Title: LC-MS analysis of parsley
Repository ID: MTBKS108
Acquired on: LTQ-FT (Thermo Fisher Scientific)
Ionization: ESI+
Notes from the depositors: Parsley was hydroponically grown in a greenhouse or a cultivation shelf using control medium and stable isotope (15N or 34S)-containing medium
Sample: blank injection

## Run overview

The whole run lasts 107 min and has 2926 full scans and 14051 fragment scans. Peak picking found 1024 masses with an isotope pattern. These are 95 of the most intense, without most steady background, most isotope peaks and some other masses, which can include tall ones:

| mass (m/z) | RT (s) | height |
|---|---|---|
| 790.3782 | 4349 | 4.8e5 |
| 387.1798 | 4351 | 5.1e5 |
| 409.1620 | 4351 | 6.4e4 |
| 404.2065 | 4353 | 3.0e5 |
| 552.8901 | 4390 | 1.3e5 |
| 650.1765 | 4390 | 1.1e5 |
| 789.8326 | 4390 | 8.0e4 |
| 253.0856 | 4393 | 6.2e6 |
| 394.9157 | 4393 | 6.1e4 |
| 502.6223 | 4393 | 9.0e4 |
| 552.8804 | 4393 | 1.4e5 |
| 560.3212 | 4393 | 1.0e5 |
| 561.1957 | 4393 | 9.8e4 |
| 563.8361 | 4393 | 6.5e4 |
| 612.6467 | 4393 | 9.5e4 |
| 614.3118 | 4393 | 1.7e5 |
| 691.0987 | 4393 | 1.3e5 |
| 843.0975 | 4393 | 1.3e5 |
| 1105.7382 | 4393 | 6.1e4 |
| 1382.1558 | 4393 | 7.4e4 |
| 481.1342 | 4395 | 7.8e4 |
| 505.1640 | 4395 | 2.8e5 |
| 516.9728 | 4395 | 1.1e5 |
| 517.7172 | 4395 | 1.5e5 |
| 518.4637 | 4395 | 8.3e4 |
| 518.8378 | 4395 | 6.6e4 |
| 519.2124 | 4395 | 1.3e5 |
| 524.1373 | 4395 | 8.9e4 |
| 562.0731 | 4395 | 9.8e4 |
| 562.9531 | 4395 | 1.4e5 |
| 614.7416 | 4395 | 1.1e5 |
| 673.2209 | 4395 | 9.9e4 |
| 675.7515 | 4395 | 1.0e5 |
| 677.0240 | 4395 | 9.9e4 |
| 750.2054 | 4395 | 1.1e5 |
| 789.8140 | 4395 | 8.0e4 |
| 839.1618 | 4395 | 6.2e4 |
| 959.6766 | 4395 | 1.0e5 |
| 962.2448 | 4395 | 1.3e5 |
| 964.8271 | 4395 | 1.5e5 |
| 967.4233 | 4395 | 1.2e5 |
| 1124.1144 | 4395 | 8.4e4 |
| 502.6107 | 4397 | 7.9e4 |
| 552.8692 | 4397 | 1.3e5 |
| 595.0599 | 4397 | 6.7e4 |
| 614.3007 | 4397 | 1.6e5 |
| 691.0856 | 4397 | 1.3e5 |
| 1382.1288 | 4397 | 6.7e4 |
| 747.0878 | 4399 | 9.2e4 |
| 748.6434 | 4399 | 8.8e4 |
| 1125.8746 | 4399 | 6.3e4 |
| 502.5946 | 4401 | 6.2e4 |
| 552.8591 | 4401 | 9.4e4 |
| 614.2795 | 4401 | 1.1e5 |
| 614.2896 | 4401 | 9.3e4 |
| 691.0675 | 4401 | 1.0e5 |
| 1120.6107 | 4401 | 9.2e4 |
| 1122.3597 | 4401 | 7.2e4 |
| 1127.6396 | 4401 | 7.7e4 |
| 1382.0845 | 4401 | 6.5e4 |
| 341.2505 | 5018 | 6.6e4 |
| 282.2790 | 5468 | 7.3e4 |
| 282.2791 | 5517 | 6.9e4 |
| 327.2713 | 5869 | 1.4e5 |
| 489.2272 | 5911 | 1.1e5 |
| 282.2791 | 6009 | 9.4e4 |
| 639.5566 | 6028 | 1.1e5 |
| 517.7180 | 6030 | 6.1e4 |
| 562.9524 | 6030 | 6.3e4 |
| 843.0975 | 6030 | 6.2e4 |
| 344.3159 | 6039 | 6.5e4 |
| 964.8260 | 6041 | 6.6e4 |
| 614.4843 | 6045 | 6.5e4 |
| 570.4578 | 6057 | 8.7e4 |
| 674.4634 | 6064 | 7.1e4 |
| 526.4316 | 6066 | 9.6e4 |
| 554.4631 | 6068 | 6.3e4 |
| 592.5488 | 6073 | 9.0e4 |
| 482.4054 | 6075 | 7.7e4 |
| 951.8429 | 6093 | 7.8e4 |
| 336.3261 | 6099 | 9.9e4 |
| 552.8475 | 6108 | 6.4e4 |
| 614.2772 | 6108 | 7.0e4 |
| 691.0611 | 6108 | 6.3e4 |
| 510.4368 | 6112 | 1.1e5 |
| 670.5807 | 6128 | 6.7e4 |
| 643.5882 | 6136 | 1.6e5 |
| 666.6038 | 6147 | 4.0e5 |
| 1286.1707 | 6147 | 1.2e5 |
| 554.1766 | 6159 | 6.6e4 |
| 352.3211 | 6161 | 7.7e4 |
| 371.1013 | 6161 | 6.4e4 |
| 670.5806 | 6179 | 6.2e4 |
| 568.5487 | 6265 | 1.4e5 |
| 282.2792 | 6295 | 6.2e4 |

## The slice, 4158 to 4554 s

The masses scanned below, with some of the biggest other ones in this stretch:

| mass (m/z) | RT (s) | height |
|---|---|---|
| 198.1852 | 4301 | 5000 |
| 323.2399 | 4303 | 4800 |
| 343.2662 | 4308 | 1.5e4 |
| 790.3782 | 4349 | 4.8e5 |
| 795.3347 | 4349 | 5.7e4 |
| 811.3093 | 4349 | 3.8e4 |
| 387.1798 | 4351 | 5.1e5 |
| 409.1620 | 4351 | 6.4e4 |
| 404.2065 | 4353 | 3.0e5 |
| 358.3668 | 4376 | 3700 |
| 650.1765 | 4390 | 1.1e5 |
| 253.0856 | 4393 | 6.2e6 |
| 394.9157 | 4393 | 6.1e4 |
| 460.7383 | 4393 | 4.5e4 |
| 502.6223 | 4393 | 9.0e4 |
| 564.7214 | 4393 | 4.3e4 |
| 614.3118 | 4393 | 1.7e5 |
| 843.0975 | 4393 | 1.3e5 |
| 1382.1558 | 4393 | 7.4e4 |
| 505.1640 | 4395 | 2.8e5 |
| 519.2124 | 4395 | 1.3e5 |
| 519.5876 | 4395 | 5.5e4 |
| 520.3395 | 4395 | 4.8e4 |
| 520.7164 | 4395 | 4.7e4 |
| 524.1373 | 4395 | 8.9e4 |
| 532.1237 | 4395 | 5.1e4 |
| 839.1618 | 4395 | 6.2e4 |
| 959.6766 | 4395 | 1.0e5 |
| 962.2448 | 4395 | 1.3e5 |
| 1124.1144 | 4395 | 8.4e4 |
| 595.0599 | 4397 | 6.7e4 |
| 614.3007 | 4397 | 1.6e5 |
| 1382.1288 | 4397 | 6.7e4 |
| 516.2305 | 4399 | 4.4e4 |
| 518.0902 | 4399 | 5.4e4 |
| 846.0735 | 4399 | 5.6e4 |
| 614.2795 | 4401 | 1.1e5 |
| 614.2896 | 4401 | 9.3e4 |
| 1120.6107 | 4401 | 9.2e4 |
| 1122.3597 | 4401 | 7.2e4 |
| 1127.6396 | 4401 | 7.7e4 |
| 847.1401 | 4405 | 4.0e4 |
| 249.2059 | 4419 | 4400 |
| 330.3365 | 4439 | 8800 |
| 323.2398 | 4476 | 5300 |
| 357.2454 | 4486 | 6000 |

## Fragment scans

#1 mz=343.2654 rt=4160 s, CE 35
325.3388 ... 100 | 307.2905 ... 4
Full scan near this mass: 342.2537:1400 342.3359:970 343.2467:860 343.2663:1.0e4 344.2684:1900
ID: Best ion formula, uncertain: C20H39O2S+. This scan alone may not settle the call. Much of the strong signal is not assigned to this ion.

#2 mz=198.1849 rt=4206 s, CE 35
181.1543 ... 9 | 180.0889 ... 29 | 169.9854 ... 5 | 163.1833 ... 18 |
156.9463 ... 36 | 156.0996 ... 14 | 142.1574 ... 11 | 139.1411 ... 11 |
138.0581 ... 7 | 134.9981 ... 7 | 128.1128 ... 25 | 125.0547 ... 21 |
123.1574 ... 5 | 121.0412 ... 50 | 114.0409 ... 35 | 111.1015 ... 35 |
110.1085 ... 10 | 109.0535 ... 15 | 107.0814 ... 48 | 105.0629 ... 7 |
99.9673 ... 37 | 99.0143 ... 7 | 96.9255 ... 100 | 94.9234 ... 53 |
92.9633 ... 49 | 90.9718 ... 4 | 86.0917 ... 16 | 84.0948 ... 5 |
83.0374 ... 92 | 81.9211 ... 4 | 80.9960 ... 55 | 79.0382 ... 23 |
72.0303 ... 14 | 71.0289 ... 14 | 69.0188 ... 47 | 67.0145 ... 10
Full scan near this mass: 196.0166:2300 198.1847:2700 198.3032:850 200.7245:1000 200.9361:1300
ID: Best ion formula, uncertain: C12H24NO+. Much of the strong signal is not assigned to this ion.

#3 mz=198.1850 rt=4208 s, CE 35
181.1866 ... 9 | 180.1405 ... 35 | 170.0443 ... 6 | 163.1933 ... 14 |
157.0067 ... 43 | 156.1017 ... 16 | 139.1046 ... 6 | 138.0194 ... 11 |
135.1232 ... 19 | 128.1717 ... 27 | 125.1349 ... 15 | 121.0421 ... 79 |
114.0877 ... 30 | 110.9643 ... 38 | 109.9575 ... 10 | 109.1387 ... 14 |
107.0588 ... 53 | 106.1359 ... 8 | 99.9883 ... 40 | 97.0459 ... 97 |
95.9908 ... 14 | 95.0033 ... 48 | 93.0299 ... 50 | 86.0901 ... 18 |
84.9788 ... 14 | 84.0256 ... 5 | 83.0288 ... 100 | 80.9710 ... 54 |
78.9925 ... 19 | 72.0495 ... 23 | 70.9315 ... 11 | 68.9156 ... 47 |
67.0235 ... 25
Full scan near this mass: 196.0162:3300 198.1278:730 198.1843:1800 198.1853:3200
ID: Best ion formula, uncertain: C12H24NO+. Much of the strong signal is not assigned to this ion.

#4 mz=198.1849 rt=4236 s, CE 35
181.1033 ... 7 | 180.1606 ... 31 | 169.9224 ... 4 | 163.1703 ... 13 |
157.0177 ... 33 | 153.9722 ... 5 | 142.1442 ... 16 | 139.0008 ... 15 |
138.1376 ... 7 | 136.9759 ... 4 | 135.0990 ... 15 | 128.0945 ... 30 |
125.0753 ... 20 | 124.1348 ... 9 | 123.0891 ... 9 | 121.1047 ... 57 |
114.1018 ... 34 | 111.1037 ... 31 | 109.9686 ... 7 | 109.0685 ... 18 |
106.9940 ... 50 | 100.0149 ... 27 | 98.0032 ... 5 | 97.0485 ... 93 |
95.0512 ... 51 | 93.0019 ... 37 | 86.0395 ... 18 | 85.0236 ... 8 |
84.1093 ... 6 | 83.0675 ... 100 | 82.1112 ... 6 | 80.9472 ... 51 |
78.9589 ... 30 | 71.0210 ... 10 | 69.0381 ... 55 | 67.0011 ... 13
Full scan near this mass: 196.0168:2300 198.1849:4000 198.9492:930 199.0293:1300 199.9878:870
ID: Best ion formula, uncertain: C12H24NO+. Much of the strong signal is not assigned to this ion.

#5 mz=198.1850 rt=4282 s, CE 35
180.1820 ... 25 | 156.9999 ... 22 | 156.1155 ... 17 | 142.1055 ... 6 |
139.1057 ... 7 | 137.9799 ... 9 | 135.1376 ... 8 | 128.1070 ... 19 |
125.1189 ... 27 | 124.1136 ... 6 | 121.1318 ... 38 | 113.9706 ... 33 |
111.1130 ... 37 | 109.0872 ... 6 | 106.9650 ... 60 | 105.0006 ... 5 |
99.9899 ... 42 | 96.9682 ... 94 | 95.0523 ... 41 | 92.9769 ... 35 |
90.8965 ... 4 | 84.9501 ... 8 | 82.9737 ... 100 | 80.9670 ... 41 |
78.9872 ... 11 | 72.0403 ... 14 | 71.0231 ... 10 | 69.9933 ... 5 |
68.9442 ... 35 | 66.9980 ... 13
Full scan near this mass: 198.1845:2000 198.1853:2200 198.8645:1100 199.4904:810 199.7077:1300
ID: Best ion formula, uncertain: C12H24NO+. This scan alone may not settle the call. Much of the strong signal is not assigned to this ion. The spectrum may be mixed.

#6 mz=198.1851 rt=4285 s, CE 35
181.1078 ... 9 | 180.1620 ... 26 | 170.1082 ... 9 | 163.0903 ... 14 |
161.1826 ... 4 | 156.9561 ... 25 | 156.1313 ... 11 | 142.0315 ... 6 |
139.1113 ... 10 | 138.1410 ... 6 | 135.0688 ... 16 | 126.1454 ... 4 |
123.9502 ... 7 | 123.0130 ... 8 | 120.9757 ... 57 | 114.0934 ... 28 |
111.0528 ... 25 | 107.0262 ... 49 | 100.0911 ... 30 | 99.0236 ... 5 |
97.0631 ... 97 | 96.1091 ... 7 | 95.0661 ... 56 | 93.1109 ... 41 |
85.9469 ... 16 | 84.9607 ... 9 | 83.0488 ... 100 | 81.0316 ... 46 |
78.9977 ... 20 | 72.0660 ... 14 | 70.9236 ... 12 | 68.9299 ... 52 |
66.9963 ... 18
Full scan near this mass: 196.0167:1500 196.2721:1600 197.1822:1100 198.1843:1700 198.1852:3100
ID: Best ion formula, uncertain: C12H24NO+. Much of the strong signal is not assigned to this ion.

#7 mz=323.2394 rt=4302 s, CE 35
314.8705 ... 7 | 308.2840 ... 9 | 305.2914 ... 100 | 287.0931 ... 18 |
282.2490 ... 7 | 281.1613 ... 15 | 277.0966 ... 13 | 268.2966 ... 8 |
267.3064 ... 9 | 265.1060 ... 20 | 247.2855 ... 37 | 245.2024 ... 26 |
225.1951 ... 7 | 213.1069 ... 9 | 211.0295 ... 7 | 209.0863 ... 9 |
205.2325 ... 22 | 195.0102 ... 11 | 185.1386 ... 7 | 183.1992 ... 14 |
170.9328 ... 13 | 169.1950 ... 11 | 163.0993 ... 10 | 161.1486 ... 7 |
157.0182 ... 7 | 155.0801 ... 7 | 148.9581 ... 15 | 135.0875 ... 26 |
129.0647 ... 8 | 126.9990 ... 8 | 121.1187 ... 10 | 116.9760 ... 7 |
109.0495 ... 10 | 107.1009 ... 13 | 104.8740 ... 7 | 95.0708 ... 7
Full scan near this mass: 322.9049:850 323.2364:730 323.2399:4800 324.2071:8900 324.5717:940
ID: Small ions: 169.1950 C12H25+, 109.0495 C3H9O4+.

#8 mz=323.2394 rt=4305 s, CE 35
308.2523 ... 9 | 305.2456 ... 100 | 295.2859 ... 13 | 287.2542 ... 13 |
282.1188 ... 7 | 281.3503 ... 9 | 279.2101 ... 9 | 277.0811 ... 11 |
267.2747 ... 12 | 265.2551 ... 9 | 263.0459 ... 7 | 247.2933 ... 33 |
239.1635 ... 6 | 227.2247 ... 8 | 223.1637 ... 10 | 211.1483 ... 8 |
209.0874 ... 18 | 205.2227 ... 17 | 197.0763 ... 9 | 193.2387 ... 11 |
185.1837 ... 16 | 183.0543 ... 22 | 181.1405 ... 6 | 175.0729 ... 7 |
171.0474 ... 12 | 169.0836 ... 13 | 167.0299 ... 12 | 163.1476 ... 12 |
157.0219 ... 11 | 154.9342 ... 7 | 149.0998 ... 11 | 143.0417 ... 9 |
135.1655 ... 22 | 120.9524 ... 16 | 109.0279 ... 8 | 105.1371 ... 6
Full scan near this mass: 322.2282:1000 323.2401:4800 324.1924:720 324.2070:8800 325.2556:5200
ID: Small ions: 163.1476 C12H19+.

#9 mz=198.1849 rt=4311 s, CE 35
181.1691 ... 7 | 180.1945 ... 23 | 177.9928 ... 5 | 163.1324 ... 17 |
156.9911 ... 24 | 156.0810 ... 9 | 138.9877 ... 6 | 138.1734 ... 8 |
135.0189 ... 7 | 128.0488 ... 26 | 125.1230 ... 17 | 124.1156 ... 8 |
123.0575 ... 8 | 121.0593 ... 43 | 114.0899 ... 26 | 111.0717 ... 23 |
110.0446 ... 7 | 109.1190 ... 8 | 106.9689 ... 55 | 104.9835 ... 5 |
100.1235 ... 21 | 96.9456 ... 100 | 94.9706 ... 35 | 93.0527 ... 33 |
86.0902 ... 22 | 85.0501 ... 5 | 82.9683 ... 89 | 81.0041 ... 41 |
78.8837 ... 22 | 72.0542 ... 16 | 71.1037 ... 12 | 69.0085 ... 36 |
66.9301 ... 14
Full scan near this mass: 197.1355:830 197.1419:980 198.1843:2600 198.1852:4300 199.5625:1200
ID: Best ion formula, uncertain: C12H24NO+. Much of the strong signal is not assigned to this ion.

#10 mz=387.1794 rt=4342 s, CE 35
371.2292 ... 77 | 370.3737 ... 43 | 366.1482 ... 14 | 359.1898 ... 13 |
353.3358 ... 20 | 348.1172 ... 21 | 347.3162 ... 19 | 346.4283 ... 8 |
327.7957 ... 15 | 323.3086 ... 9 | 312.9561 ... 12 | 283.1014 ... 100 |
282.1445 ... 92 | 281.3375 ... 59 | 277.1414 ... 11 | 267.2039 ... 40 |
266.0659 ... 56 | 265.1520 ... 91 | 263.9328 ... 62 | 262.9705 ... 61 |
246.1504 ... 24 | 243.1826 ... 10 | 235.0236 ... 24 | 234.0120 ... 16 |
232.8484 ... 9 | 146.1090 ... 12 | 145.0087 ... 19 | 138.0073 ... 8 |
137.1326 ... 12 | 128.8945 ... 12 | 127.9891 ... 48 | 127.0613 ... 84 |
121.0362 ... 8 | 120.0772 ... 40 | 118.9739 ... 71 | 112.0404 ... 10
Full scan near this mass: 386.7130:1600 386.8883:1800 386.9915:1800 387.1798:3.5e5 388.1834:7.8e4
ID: Best ion formula, uncertain: C22H27O6+. Much of the strong signal is not assigned to this ion.

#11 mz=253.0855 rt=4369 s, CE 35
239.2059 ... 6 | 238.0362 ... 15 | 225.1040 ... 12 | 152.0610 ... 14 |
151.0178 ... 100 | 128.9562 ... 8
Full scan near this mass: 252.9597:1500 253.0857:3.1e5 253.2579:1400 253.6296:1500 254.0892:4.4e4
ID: Candidate ion formulas, none certain: C16H13O3+, score 0.29.

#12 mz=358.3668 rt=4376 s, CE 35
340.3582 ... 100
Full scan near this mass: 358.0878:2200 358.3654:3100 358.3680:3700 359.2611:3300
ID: Best ion formula, uncertain: C22H48NO2+. The spectrum may be mixed.
Peak assignments: 340.3582: C22H46NO+ (loss of H2O)

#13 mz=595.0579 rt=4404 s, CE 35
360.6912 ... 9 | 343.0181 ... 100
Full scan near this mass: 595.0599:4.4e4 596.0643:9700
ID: Candidate ion formulas, none certain: C16H25N2O18P2+, score 0.11.

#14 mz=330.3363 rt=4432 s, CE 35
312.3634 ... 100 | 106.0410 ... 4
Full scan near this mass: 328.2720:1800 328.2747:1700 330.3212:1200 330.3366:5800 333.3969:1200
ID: Best ion formula, uncertain: C20H44NO2+. Much of the strong signal is not assigned to this ion.

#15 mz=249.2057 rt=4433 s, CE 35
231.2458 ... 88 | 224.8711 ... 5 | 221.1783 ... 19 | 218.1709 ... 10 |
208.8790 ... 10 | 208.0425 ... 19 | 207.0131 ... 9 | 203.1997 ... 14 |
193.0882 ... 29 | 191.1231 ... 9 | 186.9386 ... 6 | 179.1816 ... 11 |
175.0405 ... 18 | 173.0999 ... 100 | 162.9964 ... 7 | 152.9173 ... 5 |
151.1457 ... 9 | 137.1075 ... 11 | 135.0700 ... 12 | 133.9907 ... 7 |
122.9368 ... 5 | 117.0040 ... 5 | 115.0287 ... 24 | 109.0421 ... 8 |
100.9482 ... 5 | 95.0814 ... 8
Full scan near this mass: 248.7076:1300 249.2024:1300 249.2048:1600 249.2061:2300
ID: Small ions: 137.1075 C8H13N2+. The spectrum may be mixed.

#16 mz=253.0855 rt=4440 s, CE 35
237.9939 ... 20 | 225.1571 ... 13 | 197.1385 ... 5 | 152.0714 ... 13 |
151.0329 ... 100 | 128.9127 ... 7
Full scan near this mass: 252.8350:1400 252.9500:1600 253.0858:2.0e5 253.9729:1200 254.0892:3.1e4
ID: Candidate ion formulas, none certain: C8H17N2O5S+, score 0.17.

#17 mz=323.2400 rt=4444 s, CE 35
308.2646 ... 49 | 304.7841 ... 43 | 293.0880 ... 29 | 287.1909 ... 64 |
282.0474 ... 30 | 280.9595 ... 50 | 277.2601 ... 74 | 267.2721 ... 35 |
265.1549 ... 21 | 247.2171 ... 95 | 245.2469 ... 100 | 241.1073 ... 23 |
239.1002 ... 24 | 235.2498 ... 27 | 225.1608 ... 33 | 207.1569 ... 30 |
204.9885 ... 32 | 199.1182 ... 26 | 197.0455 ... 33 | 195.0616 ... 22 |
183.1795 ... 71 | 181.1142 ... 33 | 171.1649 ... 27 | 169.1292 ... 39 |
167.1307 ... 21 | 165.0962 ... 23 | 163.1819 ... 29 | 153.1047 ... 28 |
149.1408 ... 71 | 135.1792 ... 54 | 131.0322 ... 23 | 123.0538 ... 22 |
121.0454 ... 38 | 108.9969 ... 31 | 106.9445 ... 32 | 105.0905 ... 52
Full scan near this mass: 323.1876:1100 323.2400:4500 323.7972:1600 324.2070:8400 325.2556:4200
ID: Small ions: 105.0905 C5H13O2+.

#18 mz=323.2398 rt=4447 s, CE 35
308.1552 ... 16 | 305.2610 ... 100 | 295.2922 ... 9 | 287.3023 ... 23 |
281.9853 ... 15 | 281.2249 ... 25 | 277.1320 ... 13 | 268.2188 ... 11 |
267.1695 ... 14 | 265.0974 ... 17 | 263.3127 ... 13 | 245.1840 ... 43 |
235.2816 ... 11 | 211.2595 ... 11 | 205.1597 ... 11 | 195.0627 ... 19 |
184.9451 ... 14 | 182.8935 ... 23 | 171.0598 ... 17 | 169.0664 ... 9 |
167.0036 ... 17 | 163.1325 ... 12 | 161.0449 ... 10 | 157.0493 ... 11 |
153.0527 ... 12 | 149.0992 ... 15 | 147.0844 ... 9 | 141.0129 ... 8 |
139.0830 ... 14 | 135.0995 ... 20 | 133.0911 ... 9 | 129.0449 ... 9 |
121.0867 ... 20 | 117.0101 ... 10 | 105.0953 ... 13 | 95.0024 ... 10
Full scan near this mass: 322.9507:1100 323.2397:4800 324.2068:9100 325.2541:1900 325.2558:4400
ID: Not annotated.

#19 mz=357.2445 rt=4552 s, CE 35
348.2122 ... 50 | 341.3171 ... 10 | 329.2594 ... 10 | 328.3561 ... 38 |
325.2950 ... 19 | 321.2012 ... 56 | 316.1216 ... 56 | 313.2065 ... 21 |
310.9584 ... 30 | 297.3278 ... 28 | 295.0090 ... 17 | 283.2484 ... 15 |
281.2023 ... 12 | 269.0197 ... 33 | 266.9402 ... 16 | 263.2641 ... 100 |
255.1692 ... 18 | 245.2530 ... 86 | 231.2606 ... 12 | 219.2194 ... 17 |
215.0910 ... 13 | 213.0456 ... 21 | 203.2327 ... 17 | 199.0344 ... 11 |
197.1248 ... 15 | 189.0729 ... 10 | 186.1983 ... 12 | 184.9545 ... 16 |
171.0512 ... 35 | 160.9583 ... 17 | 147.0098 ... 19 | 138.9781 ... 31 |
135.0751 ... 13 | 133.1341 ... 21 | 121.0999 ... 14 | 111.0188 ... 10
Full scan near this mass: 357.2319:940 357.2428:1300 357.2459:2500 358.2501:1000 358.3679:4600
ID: Small ions: 133.1341 C6H17N2O+, 111.0188 C4H3N2O2+.

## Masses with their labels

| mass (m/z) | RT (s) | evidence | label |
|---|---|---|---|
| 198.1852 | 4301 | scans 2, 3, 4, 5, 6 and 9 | tentatively C12H24NO+ (the spectrum may be mixed) |
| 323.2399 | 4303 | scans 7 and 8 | unknown |
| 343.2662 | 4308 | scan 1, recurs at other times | tentatively C20H39O2S+ (the spectrum may be mixed) (perhaps background, or a peak's tail) |
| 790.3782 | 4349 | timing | probably [2M+NH4]+ of the molecule that gives 387.1798 (tentatively C22H26O6) |
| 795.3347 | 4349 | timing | probably [2M+Na]+ of the molecule that gives 387.1798 (tentatively C22H26O6) |
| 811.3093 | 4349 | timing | probably [2M+K]+ of the molecule that gives 387.1798 (tentatively C22H26O6) |
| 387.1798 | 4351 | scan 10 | tentatively C22H27O6+ (the spectrum may be mixed), which with 409.1620, 404.2065, 795.3347, 790.3782 and 811.3093 fits [M+H]+ of C22H26O6 |
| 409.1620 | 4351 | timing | probably [M+Na]+ of the molecule that gives 387.1798 (tentatively C22H26O6) |
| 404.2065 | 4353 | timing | probably [M+NH4]+ of the molecule that gives 387.1798 (tentatively C22H26O6) |
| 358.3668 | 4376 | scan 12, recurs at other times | tentatively C22H48NO2+ (the spectrum may be mixed) (perhaps background, or a peak's tail) |
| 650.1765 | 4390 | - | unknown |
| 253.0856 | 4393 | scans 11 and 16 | unknown |
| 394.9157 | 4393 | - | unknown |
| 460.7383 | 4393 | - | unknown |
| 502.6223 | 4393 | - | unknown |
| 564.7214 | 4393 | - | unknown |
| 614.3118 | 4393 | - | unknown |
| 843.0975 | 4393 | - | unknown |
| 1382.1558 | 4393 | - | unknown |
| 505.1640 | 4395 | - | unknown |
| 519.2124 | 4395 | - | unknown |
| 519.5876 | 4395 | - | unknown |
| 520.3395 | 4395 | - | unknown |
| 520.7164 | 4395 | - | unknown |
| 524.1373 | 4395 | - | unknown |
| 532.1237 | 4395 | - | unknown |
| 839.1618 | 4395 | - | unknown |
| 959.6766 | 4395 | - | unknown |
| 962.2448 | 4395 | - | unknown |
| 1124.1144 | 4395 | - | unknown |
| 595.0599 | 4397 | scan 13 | unknown |
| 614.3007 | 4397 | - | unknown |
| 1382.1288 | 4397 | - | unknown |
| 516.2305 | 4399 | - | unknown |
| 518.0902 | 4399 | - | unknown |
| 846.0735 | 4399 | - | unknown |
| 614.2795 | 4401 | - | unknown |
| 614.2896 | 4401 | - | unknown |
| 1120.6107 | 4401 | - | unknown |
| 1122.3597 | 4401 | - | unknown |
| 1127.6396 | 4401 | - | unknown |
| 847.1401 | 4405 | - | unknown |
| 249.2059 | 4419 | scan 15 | unknown |
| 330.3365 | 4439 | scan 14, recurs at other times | tentatively C20H44NO2+ (the spectrum may be mixed) (perhaps background, or a peak's tail) |
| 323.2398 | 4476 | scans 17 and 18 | unknown |
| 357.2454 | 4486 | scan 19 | unknown |

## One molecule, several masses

- At 4351 s, 6 masses probably come from one molecule, C22H26O6: 387.1798 [M+H]+, 409.1620 [M+Na]+, 404.2065 [M+NH4]+, 795.3347 [2M+Na]+, 790.3782 [2M+NH4]+ and 811.3093 [2M+K]+.